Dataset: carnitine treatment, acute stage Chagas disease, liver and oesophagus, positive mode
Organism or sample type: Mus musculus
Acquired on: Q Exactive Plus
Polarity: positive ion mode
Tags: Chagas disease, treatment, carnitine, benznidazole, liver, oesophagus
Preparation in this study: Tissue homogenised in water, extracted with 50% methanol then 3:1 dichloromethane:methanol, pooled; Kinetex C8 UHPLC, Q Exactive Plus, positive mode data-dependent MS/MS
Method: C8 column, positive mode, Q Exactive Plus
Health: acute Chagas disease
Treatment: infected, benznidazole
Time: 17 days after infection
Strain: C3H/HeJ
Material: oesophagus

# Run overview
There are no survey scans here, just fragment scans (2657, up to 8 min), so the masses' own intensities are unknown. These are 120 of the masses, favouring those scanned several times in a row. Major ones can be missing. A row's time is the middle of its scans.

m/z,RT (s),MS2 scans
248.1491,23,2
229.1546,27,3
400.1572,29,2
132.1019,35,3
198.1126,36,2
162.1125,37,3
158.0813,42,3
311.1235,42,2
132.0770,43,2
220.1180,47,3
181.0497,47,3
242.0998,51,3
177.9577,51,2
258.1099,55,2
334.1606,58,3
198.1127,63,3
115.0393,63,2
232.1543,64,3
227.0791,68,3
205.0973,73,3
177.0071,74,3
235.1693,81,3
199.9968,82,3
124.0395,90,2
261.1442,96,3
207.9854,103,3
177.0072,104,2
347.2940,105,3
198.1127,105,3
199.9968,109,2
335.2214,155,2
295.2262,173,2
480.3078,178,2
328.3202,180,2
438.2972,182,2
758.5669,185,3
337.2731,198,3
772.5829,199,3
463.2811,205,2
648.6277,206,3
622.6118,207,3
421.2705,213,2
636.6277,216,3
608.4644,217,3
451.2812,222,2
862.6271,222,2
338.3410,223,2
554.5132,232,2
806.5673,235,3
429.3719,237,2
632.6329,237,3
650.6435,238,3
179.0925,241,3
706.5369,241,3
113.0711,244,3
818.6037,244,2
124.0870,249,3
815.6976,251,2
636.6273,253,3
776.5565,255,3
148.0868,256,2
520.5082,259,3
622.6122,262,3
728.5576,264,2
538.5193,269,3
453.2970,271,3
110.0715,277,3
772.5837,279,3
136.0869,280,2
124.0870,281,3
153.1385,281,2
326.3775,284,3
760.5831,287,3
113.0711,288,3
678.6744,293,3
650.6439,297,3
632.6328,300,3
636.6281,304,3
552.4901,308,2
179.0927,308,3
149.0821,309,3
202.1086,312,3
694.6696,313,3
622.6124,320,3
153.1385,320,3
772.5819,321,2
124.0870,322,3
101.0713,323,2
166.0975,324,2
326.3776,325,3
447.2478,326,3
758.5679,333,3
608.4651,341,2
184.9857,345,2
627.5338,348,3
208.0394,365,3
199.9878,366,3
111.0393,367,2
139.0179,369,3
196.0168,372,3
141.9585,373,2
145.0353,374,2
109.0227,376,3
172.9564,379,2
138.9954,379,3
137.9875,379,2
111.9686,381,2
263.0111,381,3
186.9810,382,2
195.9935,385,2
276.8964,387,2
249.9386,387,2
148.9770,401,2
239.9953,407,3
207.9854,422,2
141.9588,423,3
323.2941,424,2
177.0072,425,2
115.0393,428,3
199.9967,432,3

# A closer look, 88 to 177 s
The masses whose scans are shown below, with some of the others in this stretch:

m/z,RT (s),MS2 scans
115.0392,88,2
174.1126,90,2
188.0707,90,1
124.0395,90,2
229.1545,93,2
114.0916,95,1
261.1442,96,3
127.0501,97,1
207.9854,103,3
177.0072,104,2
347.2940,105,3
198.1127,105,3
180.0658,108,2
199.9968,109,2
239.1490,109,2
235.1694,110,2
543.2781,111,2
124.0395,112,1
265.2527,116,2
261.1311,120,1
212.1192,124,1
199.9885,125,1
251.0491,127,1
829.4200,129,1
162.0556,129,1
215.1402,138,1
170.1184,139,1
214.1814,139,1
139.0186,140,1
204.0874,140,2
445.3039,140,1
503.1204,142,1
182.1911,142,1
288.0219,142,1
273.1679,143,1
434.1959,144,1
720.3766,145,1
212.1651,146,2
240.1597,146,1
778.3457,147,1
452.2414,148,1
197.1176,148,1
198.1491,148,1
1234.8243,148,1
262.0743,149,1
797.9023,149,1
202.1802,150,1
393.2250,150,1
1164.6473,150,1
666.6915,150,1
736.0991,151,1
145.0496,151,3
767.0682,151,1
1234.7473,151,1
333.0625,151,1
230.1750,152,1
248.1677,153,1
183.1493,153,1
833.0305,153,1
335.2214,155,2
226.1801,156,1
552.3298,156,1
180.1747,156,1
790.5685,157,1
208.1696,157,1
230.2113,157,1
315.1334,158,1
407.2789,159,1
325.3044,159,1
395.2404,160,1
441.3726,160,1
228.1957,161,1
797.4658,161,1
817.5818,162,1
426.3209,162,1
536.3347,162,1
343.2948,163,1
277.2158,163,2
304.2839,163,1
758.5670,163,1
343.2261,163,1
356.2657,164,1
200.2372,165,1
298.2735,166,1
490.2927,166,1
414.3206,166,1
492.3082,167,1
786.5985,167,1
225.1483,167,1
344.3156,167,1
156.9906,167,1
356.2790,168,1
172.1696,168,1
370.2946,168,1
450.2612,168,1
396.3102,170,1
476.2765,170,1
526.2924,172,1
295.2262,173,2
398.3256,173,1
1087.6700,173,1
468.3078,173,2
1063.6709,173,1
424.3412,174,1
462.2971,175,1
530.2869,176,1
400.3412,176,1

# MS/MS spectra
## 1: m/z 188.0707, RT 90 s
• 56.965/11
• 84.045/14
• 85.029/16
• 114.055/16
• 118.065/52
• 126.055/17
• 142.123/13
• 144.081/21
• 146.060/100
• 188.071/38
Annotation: Ion formula C11H10NO2+; adduct and structure open. (p = 1.00).
Annotated peaks: 188.071: C11H10NO2+ precursor; 146.060: C9H8NO+; 144.081: C10H10N+; 118.065: C8H8N+; 85.029: C4H5O2+; 84.045: C4H6NO+

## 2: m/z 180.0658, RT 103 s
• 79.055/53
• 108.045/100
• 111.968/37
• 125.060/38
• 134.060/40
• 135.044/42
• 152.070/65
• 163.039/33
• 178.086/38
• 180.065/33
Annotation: Ion formula C9H10NO3+; adduct and structure open. (p = 1.00).
Annotated peaks: 180.065: C9H10NO3+ precursor; 163.039: C9H7O3+; 152.070: C8H10NO2+; 135.044: C8H7O2+; 134.060: C8H8NO+; 125.060: C7H9O2+; 108.045: C6H6NO+; 79.055: C6H7+
Candidates for C9H11NO4 [M+H-H2O]+, with the chance of each: dopa, NC(Cc1ccc(O)c(O)c1)C(=O)O: 20%; none of these: 80%

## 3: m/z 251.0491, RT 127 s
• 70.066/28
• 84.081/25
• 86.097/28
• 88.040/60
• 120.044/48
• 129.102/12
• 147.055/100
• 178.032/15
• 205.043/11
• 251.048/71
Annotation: C11H11N2O3S+; most likely C11H10N2O3S as [M+H]+. No structure assigned. (p = 0.93).
Annotated peaks: 251.048: C11H11N2O3S+ precursor; 205.043: C10H9N2OS+; 178.032: C9H8NOS+; 147.055: C8H7N2O+; 120.044: C7H6NO+; 88.040: C3H6NO2+
Candidates for C11H10N2O3S [M+H]+, with the chance of each: O=C(O)C1CSC2(N1)C(=O)Nc1ccccc12: 26%; O=C(O)C1CSC2Nc3ccccc3C(=O)N21 (in silico): 9%; none of these: 65%

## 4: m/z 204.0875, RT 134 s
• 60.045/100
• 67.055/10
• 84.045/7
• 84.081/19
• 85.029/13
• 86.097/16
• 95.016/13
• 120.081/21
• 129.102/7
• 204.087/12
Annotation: Ion formula C8H14NO5+; adduct and structure open. (p = 0.98).
Annotated peaks: 204.087: C8H14NO5+ precursor; 86.097: C5H12N+; 85.029: C4H5O2+; 84.081: C5H10N+; 84.045: C4H6NO+; 67.055: C5H7+; 60.045: C2H6NO+

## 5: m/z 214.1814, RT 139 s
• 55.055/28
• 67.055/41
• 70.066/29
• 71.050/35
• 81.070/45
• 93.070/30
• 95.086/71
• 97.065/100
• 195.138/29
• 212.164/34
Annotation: Ion formula C12H24NO2+; adduct and structure open. (p = 0.92).
Annotated peaks: 97.065: C6H9O+; 95.086: C7H11+; 93.070: C7H9+; 81.070: C6H9+; 71.050: C4H7O+; 70.066: C4H8N+; 67.055: C5H7+; 55.055: C4H7+

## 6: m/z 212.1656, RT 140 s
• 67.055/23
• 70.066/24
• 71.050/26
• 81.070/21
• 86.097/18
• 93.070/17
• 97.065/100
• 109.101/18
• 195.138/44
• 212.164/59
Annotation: Best ion formula, uncertain: C12H22NO2+. (p = 0.89).
Annotated peaks: 212.164: C12H22NO2+ precursor; 195.138: C12H19O2+; 109.101: C8H13+; 97.065: C6H9O+; 93.070: C7H9+; 86.097: C5H12N+; 81.070: C6H9+; 71.050: C4H7O+; 70.066: C4H8N+; 67.055: C5H7+

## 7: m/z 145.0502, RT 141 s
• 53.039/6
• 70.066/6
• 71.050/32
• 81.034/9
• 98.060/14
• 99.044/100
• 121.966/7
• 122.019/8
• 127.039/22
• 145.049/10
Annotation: Ion formula C6H9O4+; adduct and structure open. (p = 1.00).
Annotated peaks: 145.049: C6H9O4+ precursor; 127.039: C6H7O3+; 99.044: C5H7O2+; 81.034: C5H5O+; 71.050: C4H7O+; 53.039: C4H5+

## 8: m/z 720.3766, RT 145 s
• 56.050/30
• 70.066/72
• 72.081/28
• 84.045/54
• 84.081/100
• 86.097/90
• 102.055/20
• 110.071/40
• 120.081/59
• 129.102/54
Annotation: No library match. No formula scored well. Small ions: 120.081 C8H10N+, 110.071 C5H8N3+, 102.055 C4H8NO2+, 86.097 C5H12N+, 84.081 C5H10N+, 84.045 C4H6NO+, 72.081 C4H10N+, 70.066 C4H8N+, 56.050 C3H6N+. Often a marker: 120.081 (phenylalanine immonium), 110.071 (histidine immonium), 86.097 (leucine or isoleucine immonium); isomers are possible.

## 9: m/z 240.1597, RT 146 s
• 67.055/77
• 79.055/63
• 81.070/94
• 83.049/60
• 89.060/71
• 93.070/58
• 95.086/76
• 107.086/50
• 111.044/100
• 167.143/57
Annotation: Best ion formula, uncertain: C13H22NO3+. (p = 0.79).
Annotated peaks: 167.143: C11H19O+; 111.044: C6H7O2+; 107.086: C8H11+; 95.086: C7H11+; 93.070: C7H9+; 83.049: C5H7O+; 81.070: C6H9+; 79.055: C6H7+; 67.055: C5H7+

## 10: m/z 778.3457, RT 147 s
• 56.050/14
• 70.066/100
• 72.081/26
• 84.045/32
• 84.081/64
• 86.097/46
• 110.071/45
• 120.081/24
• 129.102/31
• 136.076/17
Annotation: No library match. No formula scored well. Small ions: 120.081 C8H10N+, 110.071 C5H8N3+, 86.097 C5H12N+, 84.081 C5H10N+, 84.045 C4H6NO+, 72.081 C4H10N+, 70.066 C4H8N+, 56.050 C3H6N+. Often a marker: 120.081 (phenylalanine immonium), 110.071 (histidine immonium), 86.097 (leucine or isoleucine immonium); isomers are possible.

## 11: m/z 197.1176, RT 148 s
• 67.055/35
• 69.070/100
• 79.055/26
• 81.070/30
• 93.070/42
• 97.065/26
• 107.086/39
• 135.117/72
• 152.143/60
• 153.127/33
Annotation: Ion formula C11H17O3+; adduct and structure open. (p = 1.00).
Annotated peaks: 153.127: C10H17O+; 135.117: C10H15+; 107.086: C8H11+; 97.065: C6H9O+; 93.070: C7H9+; 81.070: C6H9+; 79.055: C6H7+; 69.070: C5H9+; 67.055: C5H7+

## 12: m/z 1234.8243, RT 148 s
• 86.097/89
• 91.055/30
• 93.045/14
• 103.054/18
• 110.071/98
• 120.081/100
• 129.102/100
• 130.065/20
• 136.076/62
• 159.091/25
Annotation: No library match. No formula scored well. Small ions: 159.091 C10H11N2+, 130.065 C9H8N+, 120.081 C8H10N+, 110.071 C5H8N3+, 103.054 C8H7+, 93.045 C5H5N2+, 91.055 C7H7+, 86.097 C5H12N+. Often a marker: 159.091 (tryptophan immonium), 130.065 (indole methylene), 120.081 (phenylalanine immonium); isomers are possible.

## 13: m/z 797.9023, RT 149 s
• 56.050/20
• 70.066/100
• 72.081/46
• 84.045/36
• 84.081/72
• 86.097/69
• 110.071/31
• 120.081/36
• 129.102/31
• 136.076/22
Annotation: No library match. No formula scored well. Small ions: 120.081 C8H10N+, 110.071 C5H8N3+, 86.097 C5H12N+, 84.081 C5H10N+, 84.045 C4H6NO+, 72.081 C4H10N+, 70.066 C4H8N+, 56.050 C3H6N+. Often a marker: 120.081 (phenylalanine immonium), 110.071 (histidine immonium), 86.097 (leucine or isoleucine immonium); isomers are possible.

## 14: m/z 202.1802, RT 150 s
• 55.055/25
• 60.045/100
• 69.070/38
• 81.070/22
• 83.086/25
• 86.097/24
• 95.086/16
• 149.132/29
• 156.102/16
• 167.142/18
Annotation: Best ion formula, uncertain: C11H24NO2+. (p = 0.74).
Annotated peaks: 167.142: C11H19O+; 149.132: C11H17+; 95.086: C7H11+; 86.097: C5H12N+; 83.086: C6H11+; 81.070: C6H9+; 69.070: C5H9+; 60.045: C2H6NO+; 55.055: C4H7+

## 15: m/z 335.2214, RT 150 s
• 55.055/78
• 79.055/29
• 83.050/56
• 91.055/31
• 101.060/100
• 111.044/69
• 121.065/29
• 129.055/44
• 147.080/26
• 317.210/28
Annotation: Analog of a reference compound (CCC=CCC(O)C=CC1C(O)CC2OC(=CCCCC(=O)O)CC21); mass difference -15.9949, -O. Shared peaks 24, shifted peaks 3. So [M+H]+ of C20H30O4. The link is tentative.
Annotated peaks: 317.210: C20H29O3+; 147.080: C10H11O+; 129.055: C6H9O3+; 121.065: C8H9O+; 111.044: C6H7O2+; 101.060: C5H9O2+; 91.055: C7H7+; 83.050: C5H7O+; 79.055: C6H7+; 55.055: C4H7+

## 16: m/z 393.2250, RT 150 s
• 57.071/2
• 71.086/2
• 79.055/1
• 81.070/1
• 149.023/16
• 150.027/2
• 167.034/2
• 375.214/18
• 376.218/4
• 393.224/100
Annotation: C20H34NaO6+; most likely C20H34O6 as [M+Na]+. No structure assigned. (p = 0.91).
Annotated peaks: 393.224: C20H34NaO6+ precursor; 375.214: C20H32NaO5+; 167.034: C8H7O4+; 149.023: C8H5O3+; 81.070: C6H9+; 79.055: C6H7+; 71.086: C5H11+; 57.071: C4H9+

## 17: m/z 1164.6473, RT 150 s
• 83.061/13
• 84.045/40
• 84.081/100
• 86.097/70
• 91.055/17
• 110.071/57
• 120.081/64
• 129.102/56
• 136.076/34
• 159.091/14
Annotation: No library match. No formula scored well. Small ions: 159.091 C10H11N2+, 120.081 C8H10N+, 110.071 C5H8N3+, 91.055 C7H7+, 86.097 C5H12N+, 84.081 C5H10N+, 84.045 C4H6NO+, 83.061 C4H7N2+. Often a marker: 120.081 (phenylalanine immonium), 110.071 (histidine immonium), 91.055 (benzyl or tropylium); isomers are possible.

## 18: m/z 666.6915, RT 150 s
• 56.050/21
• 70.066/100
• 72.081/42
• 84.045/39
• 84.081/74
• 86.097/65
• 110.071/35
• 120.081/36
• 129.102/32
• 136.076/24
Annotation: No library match. Ranked ion formulas (unconfirmed): C47H88N+ 0.57. Small ions: 120.081 C8H10N+, 86.097 C5H12N+, 84.081 C5H10N+, 72.081 C4H10N+, 70.066 C4H8N+, 56.050 C3H6N+. Often a marker: 120.081 (phenylalanine immonium), 84.081 (lysine or pipecolate immonium), 70.066 (proline immonium); isomers are possible.

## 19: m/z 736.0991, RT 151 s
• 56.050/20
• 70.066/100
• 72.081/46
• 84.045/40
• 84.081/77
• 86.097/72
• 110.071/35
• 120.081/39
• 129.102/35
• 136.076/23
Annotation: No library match. Ranked ion formulas (unconfirmed): C22H32N3O21P2+ 0.50. Small ions: 120.081 C8H10N+, 110.071 C5H8N3+, 86.097 C5H12N+, 84.081 C5H10N+, 84.045 C4H6NO+, 72.081 C4H10N+, 70.066 C4H8N+, 56.050 C3H6N+. Often a marker: 120.081 (phenylalanine immonium), 110.071 (histidine immonium), 86.097 (leucine or isoleucine immonium); isomers are possible.

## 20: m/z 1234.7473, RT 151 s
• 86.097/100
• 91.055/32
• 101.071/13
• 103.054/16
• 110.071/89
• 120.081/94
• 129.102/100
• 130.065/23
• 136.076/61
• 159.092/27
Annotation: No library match. No formula scored well. Small ions: 159.092 C10H11N2+, 130.065 C9H8N+, 120.081 C8H10N+, 110.071 C5H8N3+, 103.054 C8H7+, 101.071 C4H9N2O+, 91.055 C7H7+, 86.097 C5H12N+. Often a marker: 159.092 (tryptophan immonium), 130.065 (indole methylene), 120.081 (phenylalanine immonium); isomers are possible.

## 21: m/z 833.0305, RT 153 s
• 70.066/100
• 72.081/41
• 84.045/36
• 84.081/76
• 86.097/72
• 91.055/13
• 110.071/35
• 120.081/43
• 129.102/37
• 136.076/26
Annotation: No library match. No formula scored well. Small ions: 120.081 C8H10N+, 110.071 C5H8N3+, 91.055 C7H7+, 86.097 C5H12N+, 84.081 C5H10N+, 84.045 C4H6NO+, 72.081 C4H10N+, 70.066 C4H8N+. Often a marker: 120.081 (phenylalanine immonium), 110.071 (histidine immonium), 86.097 (leucine or isoleucine immonium); isomers are possible.

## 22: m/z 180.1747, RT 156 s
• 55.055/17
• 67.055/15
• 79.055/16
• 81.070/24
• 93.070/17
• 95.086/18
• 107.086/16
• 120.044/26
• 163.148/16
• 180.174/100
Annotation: Ion formula C12H22N+; adduct and structure open. (p = 1.00).
Annotated peaks: 180.174: C12H22N+ precursor; 163.148: C12H19+; 107.086: C8H11+; 95.086: C7H11+; 93.070: C7H9+; 81.070: C6H9+; 79.055: C6H7+; 67.055: C5H7+; 55.055: C4H7+

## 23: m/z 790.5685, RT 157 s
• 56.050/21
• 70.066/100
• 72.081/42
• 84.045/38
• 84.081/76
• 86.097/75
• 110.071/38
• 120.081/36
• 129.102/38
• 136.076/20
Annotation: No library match. No formula scored well. Small ions: 120.081 C8H10N+, 110.071 C5H8N3+, 86.097 C5H12N+, 84.081 C5H10N+, 84.045 C4H6NO+, 72.081 C4H10N+, 70.066 C4H8N+, 56.050 C3H6N+. Often a marker: 120.081 (phenylalanine immonium), 110.071 (histidine immonium), 84.081 (lysine or pipecolate immonium); isomers are possible.

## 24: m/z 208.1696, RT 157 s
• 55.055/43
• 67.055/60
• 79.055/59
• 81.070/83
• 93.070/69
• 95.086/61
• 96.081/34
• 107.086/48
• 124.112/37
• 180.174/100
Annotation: Ion formula C13H22NO+; adduct and structure open. (p = 0.97).
Annotated peaks: 180.174: C12H22N+; 124.112: C8H14N+; 107.086: C8H11+; 96.081: C6H10N+; 95.086: C7H11+; 93.070: C7H9+; 81.070: C6H9+; 79.055: C6H7+; 67.055: C5H7+; 55.055: C4H7+

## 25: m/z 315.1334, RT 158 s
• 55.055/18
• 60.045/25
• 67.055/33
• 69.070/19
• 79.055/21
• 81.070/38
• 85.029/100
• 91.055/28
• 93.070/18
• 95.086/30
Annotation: Formula C17H18N2O4 ([M+H]+), rings plus double bonds: 10. No structure assigned.
Annotated peaks: 95.086: C7H11+; 93.070: C7H9+; 91.055: C7H7+; 85.029: C4H5O2+; 81.070: C6H9+; 79.055: C6H7+; 69.070: C5H9+; 67.055: C5H7+; 60.045: C2H6NO+; 55.055: C4H7+

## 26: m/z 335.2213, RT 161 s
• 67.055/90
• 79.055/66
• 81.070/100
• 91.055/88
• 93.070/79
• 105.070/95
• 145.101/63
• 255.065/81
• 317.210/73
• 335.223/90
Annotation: Ion formula C20H31O4+; adduct and structure open. (p = 1.00).
Annotated peaks: 335.223: C20H31O4+ precursor; 145.101: C11H13+; 105.070: C8H9+; 93.070: C7H9+; 91.055: C7H7+; 81.070: C6H9+; 79.055: C6H7+; 67.055: C5H7+

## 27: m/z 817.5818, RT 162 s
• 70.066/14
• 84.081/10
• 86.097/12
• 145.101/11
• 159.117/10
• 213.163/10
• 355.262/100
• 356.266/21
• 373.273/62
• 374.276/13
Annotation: Level 2: cholic acid | C24H40O5 | [2M+H]+ | CC(CCC(=O)O)C1CCC2C3C(O)CC4CC(O)CCC4(C)C3CC(O)C12C.
Annotated peaks: 373.273: C24H37O3+; 355.262: C24H35O2+; 213.163: C16H21+; 159.117: C12H15+; 145.101: C11H13+

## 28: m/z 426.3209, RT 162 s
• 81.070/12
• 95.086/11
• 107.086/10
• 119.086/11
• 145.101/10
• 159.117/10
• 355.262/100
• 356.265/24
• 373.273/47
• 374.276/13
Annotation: Comes out with scan 27, and the two masses fit one molecule, C24H40O5, as [2M+H]+ there and [M+NH4]+ here. Level 2: cholic acid | C24H40O5 | [M+NH4]+ | CC(CCC(=O)O)C1CCC2C3C(O)CC4CC(O)CCC4(C)C3CC(O)C12C.
Annotated peaks: 373.273: C24H37O3+; 355.262: C24H35O2+; 159.117: C12H15+; 145.101: C11H13+; 119.086: C9H11+; 107.086: C8H11+; 95.086: C7H11+; 81.070: C6H9+

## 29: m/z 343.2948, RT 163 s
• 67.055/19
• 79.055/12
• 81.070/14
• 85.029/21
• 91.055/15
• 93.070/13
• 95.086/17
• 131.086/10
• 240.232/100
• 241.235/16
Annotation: Ion formula C19H39N2O3+; adduct and structure open. (p = 1.00).
Annotated peaks: 240.232: C15H30NO+; 131.086: C10H11+; 95.086: C7H11+; 93.070: C7H9+; 91.055: C7H7+; 85.029: C4H5O2+; 81.070: C6H9+; 79.055: C6H7+; 67.055: C5H7+

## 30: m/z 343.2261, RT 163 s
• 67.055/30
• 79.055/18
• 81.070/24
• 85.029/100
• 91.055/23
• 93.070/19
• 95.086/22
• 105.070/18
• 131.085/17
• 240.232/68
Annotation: Ion formula C22H31O3+; adduct and structure open. (p = 0.99).
Annotated peaks: 131.085: C10H11+; 105.070: C8H9+; 95.086: C7H11+; 93.070: C7H9+; 91.055: C7H7+; 85.029: C4H5O2+; 81.070: C6H9+; 79.055: C6H7+; 67.055: C5H7+

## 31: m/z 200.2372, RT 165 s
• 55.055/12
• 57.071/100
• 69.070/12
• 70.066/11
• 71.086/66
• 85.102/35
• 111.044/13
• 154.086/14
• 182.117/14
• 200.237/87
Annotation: Ion formula C13H30N+; adduct and structure open. (p = 0.99).
Annotated peaks: 200.237: C13H30N+ precursor; 85.102: C6H13+; 71.086: C5H11+; 69.070: C5H9+; 57.071: C4H9+; 55.055: C4H7+

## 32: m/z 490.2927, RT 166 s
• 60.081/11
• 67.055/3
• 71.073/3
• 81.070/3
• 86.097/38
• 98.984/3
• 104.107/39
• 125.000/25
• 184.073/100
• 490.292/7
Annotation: [M+H]+ of LPC 16:3, C24H44NO7P (rule-based lipid annotation).
Annotated peaks: 490.292: C24H45NO7P+ precursor; 184.073: C5H15NO4P+; 125.000: C2H6O4P+; 104.107: C5H14NO+; 86.097: C5H12N+; 60.081: C3H10N+

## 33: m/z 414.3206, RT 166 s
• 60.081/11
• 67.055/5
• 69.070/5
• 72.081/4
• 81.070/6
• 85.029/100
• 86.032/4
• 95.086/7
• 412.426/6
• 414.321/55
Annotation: [M+H]+ of CAR 16:1;O, C23H43NO5 (rule-based lipid annotation).
Annotated peaks: 414.321: C23H44NO5+ precursor; 95.086: C7H11+; 85.029: C4H5O2+; 81.070: C6H9+; 72.081: C4H10N+; 69.070: C5H9+; 67.055: C5H7+; 60.081: C3H10N+

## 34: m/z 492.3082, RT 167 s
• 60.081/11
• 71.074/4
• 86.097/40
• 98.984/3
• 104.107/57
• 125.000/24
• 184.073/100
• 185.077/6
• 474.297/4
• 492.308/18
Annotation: Fragments are those of a lysophosphatidylcholine. Mass fits LPC 16:2, C24H46NO7P, as [M+H]+.
Annotated peaks: 492.308: C24H47NO7P+ precursor; 184.073: C5H15NO4P+; 125.000: C2H6O4P+; 104.107: C5H14NO+; 86.097: C5H12N+; 60.081: C3H10N+

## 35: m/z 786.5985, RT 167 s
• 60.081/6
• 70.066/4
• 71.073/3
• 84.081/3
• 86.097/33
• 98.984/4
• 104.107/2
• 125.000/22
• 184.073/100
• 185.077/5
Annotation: Lipid: PC 36:2 (C44H84NO8P, [M+H]+).
Annotated peaks: 184.073: C5H15NO4P+; 125.000: C2H6O4P+; 86.097: C5H12N+; 60.081: C3H10N+

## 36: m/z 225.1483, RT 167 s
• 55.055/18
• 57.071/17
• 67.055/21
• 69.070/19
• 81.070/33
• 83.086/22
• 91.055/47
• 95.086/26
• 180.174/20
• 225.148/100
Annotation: Ion formula C13H21O3+; adduct and structure open. (p = 1.00).
Annotated peaks: 225.148: C13H21O3+ precursor; 95.086: C7H11+; 91.055: C7H7+; 83.086: C6H11+; 81.070: C6H9+; 69.070: C5H9+; 67.055: C5H7+; 57.071: C4H9+; 55.055: C4H7+
Candidates for C13H20O3 [M+H]+, with the chance of each: Methyl jasmonate, CCC=CCC1C(=O)CCC1CC(=O)OC: 12%; Furfuryl octanoate, CCCCCCCC(=O)OCc1ccco1: 4%; none of these: 84%

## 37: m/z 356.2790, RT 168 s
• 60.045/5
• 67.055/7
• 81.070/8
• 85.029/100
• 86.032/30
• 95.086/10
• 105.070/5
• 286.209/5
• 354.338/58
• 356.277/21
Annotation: Best ion formula, uncertain: C20H38NO4+. (p = 0.77).
Annotated peaks: 356.277: C20H38NO4+ precursor; 105.070: C8H9+; 95.086: C7H11+; 85.029: C4H5O2+; 81.070: C6H9+; 67.055: C5H7+; 60.045: C2H6NO+

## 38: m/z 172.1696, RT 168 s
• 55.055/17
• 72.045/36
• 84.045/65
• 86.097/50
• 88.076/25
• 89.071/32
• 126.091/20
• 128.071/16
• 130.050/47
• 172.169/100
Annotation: C10H22NO+; most likely C10H21NO as [M+H]+. No structure assigned. (p = 0.89).
Annotated peaks: 172.169: C10H22NO+ precursor; 88.076: C4H10NO+; 86.097: C5H12N+; 72.045: C3H6NO+; 55.055: C4H7+
Candidates for C10H21NO [M+H]+, with the chance of each: N,N-Dimethyloctanamide, CCCCCCCC(=O)N(C)C: 17%; Decanamide, CCCCCCCCCC(N)=O: 5%; none of these: 78%

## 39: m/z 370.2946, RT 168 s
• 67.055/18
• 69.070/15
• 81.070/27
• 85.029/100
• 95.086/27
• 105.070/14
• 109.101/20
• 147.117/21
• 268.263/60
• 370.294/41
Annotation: Lipid: CAR 14:1 (C21H39NO4, [M+H]+). Double-bond position and branching are not determined.
Annotated peaks: 370.294: C21H40NO4+ precursor; 268.263: C17H34NO+; 147.117: C11H15+; 109.101: C8H13+; 105.070: C8H9+; 95.086: C7H11+; 85.029: C4H5O2+; 81.070: C6H9+; 69.070: C5H9+; 67.055: C5H7+

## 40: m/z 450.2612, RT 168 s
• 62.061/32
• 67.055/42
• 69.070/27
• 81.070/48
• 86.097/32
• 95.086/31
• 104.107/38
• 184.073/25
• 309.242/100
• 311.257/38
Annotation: Ion formula C21H41NO7P+; adduct and structure open. (p = 0.98).
Annotated peaks: 311.257: C19H35O3+; 309.242: C19H33O3+; 184.073: C5H15NO4P+; 104.107: C5H14NO+; 95.086: C7H11+; 86.097: C5H12N+; 81.070: C6H9+; 69.070: C5H9+; 67.055: C5H7+; 62.061: C2H8NO+

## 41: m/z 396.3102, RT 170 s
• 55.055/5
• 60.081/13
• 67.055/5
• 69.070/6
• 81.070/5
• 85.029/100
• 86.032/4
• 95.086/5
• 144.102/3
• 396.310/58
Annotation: Ion formula C23H42NO4+; adduct and structure open. (p = 1.00).
Annotated peaks: 396.310: C23H42NO4+ precursor; 95.086: C7H11+; 85.029: C4H5O2+; 81.070: C6H9+; 69.070: C5H9+; 67.055: C5H7+; 60.081: C3H10N+; 55.055: C4H7+

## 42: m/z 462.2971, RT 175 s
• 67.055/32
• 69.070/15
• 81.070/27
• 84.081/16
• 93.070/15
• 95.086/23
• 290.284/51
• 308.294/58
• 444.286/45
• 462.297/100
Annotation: Ion formula C23H45NO6P+; adduct and structure open. (p = 0.96).
Annotated peaks: 462.297: C23H45NO6P+ precursor; 444.286: C23H43NO5P+; 308.294: C20H38NO+; 290.284: C20H36N+; 95.086: C7H11+; 93.070: C7H9+; 84.081: C5H10N+; 81.070: C6H9+; 69.070: C5H9+; 67.055: C5H7+

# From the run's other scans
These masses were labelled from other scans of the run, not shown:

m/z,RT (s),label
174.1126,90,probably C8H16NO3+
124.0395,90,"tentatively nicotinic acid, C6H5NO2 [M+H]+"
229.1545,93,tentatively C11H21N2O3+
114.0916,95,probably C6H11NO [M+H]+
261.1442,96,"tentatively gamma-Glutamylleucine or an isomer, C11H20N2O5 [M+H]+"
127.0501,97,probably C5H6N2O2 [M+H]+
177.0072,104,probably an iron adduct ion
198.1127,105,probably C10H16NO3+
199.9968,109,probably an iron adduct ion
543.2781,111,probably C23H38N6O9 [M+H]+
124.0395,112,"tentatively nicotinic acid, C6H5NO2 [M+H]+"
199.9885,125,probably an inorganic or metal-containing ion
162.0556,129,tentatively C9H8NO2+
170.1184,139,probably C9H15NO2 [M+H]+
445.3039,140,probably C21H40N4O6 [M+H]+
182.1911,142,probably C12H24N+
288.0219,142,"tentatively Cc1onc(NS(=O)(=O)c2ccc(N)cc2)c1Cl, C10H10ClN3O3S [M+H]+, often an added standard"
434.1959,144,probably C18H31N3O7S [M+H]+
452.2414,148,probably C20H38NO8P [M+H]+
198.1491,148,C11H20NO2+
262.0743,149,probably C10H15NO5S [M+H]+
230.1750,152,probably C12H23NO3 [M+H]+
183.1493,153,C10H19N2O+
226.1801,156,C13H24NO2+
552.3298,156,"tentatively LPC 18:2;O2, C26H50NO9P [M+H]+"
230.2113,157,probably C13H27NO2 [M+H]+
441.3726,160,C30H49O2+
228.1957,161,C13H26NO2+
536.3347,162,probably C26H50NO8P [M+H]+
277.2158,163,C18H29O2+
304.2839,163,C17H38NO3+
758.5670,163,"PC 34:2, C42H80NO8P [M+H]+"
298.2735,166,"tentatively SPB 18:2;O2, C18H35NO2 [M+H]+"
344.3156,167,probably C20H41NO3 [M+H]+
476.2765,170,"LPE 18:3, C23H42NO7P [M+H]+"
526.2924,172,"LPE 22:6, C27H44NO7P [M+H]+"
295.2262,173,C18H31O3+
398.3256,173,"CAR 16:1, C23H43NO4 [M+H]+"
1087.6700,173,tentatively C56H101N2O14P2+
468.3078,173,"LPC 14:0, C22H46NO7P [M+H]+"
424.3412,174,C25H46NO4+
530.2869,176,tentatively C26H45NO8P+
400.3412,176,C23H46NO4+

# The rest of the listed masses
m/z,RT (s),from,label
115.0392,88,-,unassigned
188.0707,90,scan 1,C11H10NO2+
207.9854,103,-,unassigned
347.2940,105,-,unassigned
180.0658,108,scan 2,C9H10NO3+
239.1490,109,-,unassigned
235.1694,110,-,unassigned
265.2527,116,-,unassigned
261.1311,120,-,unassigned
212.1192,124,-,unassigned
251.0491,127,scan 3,probably C11H10N2O3S [M+H]+
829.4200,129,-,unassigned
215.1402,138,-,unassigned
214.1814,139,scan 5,C12H24NO2+
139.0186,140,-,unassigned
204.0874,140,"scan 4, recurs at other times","C8H14NO5+ (perhaps background, or a peak's tail)"
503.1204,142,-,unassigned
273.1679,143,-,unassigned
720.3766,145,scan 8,unassigned
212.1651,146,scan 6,tentatively C12H22NO2+
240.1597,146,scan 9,tentatively C13H22NO3+
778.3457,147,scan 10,unassigned
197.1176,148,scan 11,C11H17O3+
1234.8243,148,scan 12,unassigned
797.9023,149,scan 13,unassigned
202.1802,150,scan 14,tentatively C11H24NO2+
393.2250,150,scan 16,probably C20H34O6 [M+Na]+
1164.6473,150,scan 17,unassigned
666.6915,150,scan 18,unassigned
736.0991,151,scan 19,unassigned
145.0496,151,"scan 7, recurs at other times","C6H9O4+ (perhaps background, or a peak's tail)"
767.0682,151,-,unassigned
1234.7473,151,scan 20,unassigned
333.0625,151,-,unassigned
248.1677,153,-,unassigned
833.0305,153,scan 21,unassigned
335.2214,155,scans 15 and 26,probably C20H30O4 [M+H]+
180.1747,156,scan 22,C12H22N+
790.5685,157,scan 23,unassigned
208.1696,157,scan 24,C13H22NO+
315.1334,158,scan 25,probably C17H18N2O4 [M+H]+
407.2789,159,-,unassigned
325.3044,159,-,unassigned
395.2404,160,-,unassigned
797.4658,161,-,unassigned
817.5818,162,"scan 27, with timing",probably [2M+H]+ of the molecule that gives 426.3209 (putatively cholic acid)
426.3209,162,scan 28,"putatively cholic acid, C24H40O5 [M+NH4]+"
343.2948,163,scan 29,C19H39N2O3+
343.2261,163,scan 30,C22H31O3+
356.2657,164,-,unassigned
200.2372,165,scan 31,C13H30N+
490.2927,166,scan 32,"LPC 16:3, C24H44NO7P [M+H]+"
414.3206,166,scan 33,"CAR 16:1;O, C23H43NO5 [M+H]+"
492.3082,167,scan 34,"LPC 16:2, C24H46NO7P [M+H]+"
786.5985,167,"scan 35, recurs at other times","PC 36:2, C44H84NO8P [M+H]+ (perhaps background, or a peak's tail)"
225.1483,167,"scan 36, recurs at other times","C13H21O3+ (perhaps background, or a peak's tail)"
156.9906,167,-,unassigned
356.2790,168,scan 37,tentatively C20H38NO4+
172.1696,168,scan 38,probably C10H21NO [M+H]+
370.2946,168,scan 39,"CAR 14:1, C21H39NO4 [M+H]+"
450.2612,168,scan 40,C21H41NO7P+
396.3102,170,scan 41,C23H42NO4+
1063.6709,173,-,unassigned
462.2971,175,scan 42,C23H45NO6P+

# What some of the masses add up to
- At 162 s, 2 masses probably come from one molecule, putatively cholic acid (C24H40O5): 426.3209 [M+NH4]+ and 817.5818 [2M+H]+.